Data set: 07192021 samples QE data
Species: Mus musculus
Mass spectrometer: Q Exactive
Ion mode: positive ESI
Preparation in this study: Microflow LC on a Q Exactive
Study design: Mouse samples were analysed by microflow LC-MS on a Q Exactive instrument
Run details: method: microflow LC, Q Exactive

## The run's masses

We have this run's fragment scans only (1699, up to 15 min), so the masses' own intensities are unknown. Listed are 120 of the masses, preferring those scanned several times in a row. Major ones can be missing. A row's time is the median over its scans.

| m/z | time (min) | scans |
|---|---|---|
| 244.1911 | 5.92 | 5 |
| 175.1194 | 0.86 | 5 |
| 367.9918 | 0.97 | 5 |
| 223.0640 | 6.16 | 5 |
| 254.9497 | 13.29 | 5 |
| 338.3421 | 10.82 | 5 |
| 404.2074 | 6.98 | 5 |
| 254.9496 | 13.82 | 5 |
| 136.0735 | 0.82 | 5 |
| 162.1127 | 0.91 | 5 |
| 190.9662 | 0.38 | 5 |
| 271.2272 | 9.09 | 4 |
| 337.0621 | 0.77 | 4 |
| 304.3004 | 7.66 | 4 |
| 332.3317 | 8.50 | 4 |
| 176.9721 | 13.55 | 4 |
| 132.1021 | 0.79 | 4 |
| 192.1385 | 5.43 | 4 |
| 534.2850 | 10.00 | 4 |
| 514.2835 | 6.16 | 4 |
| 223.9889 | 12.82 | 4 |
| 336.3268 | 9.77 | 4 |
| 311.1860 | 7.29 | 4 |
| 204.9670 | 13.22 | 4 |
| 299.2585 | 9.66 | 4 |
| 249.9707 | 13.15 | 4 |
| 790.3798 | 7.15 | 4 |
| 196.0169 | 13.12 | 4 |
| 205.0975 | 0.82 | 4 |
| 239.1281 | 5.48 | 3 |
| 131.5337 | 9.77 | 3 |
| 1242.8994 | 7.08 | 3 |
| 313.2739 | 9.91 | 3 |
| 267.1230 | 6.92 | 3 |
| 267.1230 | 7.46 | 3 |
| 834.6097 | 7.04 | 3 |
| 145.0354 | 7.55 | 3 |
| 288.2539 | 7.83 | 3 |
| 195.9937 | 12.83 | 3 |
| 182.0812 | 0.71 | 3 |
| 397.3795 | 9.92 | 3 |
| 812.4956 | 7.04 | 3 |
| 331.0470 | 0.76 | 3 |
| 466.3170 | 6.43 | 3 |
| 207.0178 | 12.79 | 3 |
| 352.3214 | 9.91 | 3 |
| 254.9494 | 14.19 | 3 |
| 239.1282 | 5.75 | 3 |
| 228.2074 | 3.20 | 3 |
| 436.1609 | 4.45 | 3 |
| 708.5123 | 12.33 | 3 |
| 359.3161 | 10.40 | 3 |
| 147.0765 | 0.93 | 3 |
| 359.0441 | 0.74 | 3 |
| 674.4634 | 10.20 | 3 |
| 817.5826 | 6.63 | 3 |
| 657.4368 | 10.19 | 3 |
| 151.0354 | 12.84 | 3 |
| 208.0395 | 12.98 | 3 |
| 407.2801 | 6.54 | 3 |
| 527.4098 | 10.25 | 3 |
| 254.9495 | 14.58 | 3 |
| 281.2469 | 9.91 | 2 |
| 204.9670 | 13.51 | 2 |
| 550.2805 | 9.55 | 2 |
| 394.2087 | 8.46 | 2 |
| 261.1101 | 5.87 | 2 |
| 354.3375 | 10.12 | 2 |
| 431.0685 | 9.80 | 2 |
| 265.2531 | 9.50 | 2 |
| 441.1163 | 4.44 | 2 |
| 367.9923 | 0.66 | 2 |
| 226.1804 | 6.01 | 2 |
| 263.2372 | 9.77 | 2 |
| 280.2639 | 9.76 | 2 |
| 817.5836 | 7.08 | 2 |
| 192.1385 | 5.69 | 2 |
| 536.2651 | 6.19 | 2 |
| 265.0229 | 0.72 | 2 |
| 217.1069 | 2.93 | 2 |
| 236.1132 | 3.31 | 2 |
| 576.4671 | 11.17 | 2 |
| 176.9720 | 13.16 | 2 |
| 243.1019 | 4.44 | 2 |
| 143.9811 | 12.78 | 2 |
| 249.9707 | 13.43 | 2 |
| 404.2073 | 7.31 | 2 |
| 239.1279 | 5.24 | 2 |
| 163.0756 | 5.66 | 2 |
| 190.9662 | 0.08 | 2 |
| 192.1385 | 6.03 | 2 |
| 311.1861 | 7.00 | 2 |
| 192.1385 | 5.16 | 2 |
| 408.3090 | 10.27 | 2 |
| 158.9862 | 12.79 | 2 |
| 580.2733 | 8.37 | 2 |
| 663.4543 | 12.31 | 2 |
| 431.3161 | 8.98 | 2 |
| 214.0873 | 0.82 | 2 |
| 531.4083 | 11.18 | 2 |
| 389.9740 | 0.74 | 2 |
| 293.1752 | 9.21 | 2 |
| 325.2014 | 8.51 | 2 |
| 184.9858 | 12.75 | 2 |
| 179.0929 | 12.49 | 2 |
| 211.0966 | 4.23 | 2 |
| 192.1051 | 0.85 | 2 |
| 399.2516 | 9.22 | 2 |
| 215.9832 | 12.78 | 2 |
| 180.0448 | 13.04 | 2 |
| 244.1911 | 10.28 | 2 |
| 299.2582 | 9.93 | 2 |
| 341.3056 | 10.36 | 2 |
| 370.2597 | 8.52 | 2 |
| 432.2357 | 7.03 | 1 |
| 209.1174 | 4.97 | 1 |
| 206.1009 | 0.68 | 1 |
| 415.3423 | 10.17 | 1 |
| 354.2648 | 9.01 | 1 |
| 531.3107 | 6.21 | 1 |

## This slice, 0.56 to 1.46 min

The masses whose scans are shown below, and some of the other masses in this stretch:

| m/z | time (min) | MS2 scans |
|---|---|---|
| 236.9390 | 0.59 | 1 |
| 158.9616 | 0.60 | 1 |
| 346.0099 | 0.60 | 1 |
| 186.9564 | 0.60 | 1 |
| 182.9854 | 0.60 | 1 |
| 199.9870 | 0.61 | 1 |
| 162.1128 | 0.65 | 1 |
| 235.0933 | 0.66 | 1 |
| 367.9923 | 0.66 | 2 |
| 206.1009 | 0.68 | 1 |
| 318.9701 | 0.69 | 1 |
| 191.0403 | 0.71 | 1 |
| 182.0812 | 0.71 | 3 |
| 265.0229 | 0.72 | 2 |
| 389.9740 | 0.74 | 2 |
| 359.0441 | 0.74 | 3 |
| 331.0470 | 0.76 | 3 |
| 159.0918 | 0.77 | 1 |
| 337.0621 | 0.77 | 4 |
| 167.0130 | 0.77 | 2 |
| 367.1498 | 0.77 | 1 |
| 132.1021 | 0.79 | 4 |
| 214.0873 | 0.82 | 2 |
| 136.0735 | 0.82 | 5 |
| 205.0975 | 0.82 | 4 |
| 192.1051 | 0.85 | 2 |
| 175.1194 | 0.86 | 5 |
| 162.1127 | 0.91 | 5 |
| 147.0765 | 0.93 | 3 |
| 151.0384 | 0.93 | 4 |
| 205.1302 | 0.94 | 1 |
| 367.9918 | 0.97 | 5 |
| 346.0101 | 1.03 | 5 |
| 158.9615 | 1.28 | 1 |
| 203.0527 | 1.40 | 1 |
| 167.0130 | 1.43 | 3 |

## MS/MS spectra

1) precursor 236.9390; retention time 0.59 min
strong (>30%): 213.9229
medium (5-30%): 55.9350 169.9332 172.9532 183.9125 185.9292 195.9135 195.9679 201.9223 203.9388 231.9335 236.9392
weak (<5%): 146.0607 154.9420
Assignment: Reads as inorganic or metal-containing ion.

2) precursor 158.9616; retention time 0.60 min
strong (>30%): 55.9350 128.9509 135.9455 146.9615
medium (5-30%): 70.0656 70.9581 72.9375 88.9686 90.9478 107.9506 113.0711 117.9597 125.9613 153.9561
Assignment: Reads as salt cluster ion.

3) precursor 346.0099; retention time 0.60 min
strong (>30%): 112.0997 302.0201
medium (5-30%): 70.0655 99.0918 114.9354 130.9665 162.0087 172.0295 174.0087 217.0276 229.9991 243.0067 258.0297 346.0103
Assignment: Probably not a sample metabolite as such: iron adduct ion, FeC10H14N2O8+. This scan alone may not settle the call.

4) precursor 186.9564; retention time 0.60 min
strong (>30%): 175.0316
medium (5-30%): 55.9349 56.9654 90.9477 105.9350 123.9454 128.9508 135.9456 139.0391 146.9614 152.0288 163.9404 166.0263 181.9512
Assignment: Reads as inorganic or metal-containing ion.

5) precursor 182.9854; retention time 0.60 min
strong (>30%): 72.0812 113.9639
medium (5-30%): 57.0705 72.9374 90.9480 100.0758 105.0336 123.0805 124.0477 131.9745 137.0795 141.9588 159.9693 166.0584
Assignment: Probably not a sample metabolite as such: iron adduct ion, FeC5H7N2O2+.

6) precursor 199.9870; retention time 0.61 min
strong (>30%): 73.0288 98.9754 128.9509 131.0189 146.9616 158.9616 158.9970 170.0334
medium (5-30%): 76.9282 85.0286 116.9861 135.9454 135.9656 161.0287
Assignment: Reads as inorganic or metal-containing ion. This scan alone may not settle the call.

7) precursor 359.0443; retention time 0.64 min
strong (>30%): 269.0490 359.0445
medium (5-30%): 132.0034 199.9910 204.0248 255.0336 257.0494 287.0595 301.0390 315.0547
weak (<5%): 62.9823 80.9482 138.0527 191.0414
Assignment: Mass differences fit CO2 to 315.0547. Formula candidates: C9H12N4NaO10+, score 0.20.

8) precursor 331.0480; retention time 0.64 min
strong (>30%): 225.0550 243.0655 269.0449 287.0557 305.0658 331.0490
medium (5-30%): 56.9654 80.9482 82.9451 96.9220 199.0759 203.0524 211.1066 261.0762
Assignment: Probably not a sample metabolite as such: calcium adduct ion, CaC15H15O6+.

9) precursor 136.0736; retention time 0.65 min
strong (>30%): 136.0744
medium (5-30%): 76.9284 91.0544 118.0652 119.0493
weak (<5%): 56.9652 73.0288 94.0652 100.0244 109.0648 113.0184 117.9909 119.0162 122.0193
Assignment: Unassigned.

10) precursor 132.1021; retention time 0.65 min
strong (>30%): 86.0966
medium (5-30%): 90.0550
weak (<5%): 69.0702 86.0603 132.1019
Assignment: Tentatively Leucine, CC(C)CC(N)C(=O)O or a related isomer (C6H13NO2, [M+H]+).
Peak formulas, by exact mass: m/z 132.1019 C6H14NO2+ (precursor) | m/z 90.0550 C3H8NO2+ loss of C3H6 | m/z 86.0966 C5H12N+ loss of CH2O2

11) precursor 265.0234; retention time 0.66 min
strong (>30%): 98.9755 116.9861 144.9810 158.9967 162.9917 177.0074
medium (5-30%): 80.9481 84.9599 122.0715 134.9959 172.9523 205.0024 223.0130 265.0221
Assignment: Probably not a sample metabolite as such: calcium adduct ion, CaC7H13O8+.

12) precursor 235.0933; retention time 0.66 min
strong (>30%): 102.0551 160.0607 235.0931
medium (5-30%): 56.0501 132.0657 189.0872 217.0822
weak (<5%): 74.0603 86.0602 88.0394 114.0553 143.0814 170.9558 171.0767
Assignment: [M+H]+ of C8H14N2O6, probably Ethylenediaminetriacetic acid, O=C(O)CNCCN(CC(=O)O)CC(=O)O. Class: Carboxylic acids and derivatives.
Chance of each structure for C8H14N2O6 [M+H]+: Ethylenediaminetriacetic acid, O=C(O)CNCCN(CC(=O)O)CC(=O)O: 0.71 | other: 0.29
Peak formulas, by exact mass: m/z 235.0931 C8H15N2O6+ (precursor) | m/z 217.0822 C8H13N2O5+ loss of H2O | m/z 189.0872 C7H13N2O4+ loss of CH2O2 | m/z 160.0607 C6H10NO4+ from *CCN(CC(=O)O)CC(=O)O | m/z 132.0657 C5H10NO3+ | m/z 102.0551 C4H8NO2+ from *CCNCC(=O)O | m/z 56.0501 C3H6N+

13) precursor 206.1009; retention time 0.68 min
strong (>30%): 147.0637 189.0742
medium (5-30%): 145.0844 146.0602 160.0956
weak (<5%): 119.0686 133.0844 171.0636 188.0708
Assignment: Composition C11H13N2O2+; not identified further. What was isolated is the M+1 isotope of that ion.

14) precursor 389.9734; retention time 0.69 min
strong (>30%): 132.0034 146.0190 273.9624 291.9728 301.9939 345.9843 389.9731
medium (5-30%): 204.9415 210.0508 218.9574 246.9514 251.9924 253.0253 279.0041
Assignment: Mass differences fit CO2 to 345.9843.

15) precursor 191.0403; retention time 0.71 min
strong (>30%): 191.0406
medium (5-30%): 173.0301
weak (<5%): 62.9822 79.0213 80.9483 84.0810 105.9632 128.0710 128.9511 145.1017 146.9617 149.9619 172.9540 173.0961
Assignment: Mass differences fit H2O to 173.0301.

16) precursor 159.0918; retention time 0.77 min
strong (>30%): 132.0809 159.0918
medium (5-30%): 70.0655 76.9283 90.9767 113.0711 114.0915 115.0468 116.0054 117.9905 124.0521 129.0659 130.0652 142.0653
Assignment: C10H11N2+; most likely C10H10N2 as [M+H]+. No structure assigned.

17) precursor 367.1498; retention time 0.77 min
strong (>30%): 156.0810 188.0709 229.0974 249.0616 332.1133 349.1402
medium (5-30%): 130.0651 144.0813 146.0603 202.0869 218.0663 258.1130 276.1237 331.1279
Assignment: [M+H]+ of C17H22N2O7; probably 1-beta-D-Glucopyranosyl-L-tryptophan, NC(Cc1cn(C2OC(CO)C(O)C(O)C2O)c2ccccc12)C(=O)O or a near isomer.
Peak formulas, by exact mass: m/z 349.1402 C17H21N2O6+ loss of H2O | m/z 332.1133 C17H18NO6+ loss of H2O + NH3 | m/z 276.1237 C15H18NO4+ loss of C2H5NO3 | m/z 258.1130 C15H16NO3+ | m/z 229.0974 C13H13N2O2+ | m/z 218.0663 C8H12NO6+ | m/z 202.0869 C12H12NO2+ | m/z 188.0709 C11H10NO2+ | m/z 156.0810 C11H10N+ | m/z 146.0603 C9H8NO+ | m/z 144.0813 C10H10N+ | m/z 130.0651 C9H8N+

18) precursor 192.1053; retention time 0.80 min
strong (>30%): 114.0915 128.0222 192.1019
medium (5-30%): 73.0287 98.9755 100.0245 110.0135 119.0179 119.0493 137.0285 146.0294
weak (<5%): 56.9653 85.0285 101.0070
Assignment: No annotation.

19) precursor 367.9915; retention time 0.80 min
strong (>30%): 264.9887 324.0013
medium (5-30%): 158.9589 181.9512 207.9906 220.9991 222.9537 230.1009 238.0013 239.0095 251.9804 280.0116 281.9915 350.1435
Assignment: Reads as metal adduct ion.

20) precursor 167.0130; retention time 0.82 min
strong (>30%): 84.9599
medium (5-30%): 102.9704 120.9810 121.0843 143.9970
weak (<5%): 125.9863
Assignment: Reads as inorganic or metal-containing ion.

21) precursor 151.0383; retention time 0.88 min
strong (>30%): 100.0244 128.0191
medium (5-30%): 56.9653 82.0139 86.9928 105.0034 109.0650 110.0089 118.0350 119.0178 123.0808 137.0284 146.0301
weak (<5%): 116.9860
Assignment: Not annotated.

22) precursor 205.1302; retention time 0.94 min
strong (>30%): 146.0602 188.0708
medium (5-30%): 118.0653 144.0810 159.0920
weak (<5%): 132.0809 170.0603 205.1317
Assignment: Unknown.

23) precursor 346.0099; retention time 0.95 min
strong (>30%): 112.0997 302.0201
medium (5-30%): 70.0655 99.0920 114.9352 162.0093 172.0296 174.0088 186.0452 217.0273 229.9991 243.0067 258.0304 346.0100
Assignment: Probably not a sample metabolite as such: iron adduct ion, FeC10H14N2O8+. This scan alone may not settle the call.

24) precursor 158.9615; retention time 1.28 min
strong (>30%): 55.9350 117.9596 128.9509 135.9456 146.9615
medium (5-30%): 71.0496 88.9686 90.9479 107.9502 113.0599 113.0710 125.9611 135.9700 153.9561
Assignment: Reads as salt cluster ion.

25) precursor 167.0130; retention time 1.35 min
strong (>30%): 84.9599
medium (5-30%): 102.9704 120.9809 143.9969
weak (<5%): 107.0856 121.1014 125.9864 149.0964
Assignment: Reads as inorganic or metal-containing ion.

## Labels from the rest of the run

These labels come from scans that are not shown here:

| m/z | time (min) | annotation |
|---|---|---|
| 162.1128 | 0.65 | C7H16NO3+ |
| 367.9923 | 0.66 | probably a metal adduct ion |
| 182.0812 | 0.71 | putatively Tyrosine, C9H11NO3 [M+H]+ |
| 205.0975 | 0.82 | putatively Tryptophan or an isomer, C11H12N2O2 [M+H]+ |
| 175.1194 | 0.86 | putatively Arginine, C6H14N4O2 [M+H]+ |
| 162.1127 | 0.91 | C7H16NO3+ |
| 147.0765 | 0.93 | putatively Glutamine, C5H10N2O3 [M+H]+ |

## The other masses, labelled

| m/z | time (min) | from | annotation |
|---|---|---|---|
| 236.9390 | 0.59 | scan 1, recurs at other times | probably an inorganic or metal-containing ion (perhaps background, or a peak's tail) |
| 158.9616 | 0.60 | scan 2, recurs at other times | probably a salt cluster ion (perhaps background, or a peak's tail) |
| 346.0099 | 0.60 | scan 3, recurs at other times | probably an iron adduct ion (perhaps background, or a peak's tail) |
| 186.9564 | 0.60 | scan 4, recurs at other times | probably an inorganic or metal-containing ion (perhaps background, or a peak's tail) |
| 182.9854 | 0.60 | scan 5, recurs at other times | probably an iron adduct ion (perhaps background, or a peak's tail) |
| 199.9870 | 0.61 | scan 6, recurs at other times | probably an inorganic or metal-containing ion (perhaps background, or a peak's tail) |
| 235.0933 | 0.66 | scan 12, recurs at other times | likely Ethylenediaminetriacetic acid, C8H14N2O6 [M+H]+ (perhaps background, or a peak's tail) |
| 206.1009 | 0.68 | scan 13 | perhaps an isotope peak of C11H13N2O2+ |
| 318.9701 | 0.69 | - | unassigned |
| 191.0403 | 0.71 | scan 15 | unassigned |
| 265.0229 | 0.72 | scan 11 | probably a calcium adduct ion |
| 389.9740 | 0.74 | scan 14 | unassigned |
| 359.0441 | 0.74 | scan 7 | unassigned |
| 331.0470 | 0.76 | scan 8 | probably a calcium adduct ion |
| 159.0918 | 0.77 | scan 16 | probably C10H10N2 [M+H]+ |
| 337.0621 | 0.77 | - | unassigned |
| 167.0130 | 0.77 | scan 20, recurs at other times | probably an inorganic or metal-containing ion (perhaps background, or a peak's tail) |
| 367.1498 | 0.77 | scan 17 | likely 1-beta-D-Glucopyranosyl-L-tryptophan or an isomer, C17H22N2O7 [M+H]+ |
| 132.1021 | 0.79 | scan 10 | tentatively Leucine or an isomer, C6H13NO2 [M+H]+ |
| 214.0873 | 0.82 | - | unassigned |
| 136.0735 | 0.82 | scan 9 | unassigned |
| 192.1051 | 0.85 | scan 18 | unassigned |
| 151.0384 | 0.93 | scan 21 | unassigned |
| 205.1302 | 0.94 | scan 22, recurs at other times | unassigned (perhaps background, or a peak's tail) |
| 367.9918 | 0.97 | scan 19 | probably a metal adduct ion |
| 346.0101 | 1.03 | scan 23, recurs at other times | probably an iron adduct ion (perhaps background, or a peak's tail) |
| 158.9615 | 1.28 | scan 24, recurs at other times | probably a salt cluster ion (perhaps background, or a peak's tail) |
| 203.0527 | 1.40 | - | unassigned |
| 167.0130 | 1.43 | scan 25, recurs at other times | probably an inorganic or metal-containing ion (perhaps background, or a peak's tail) |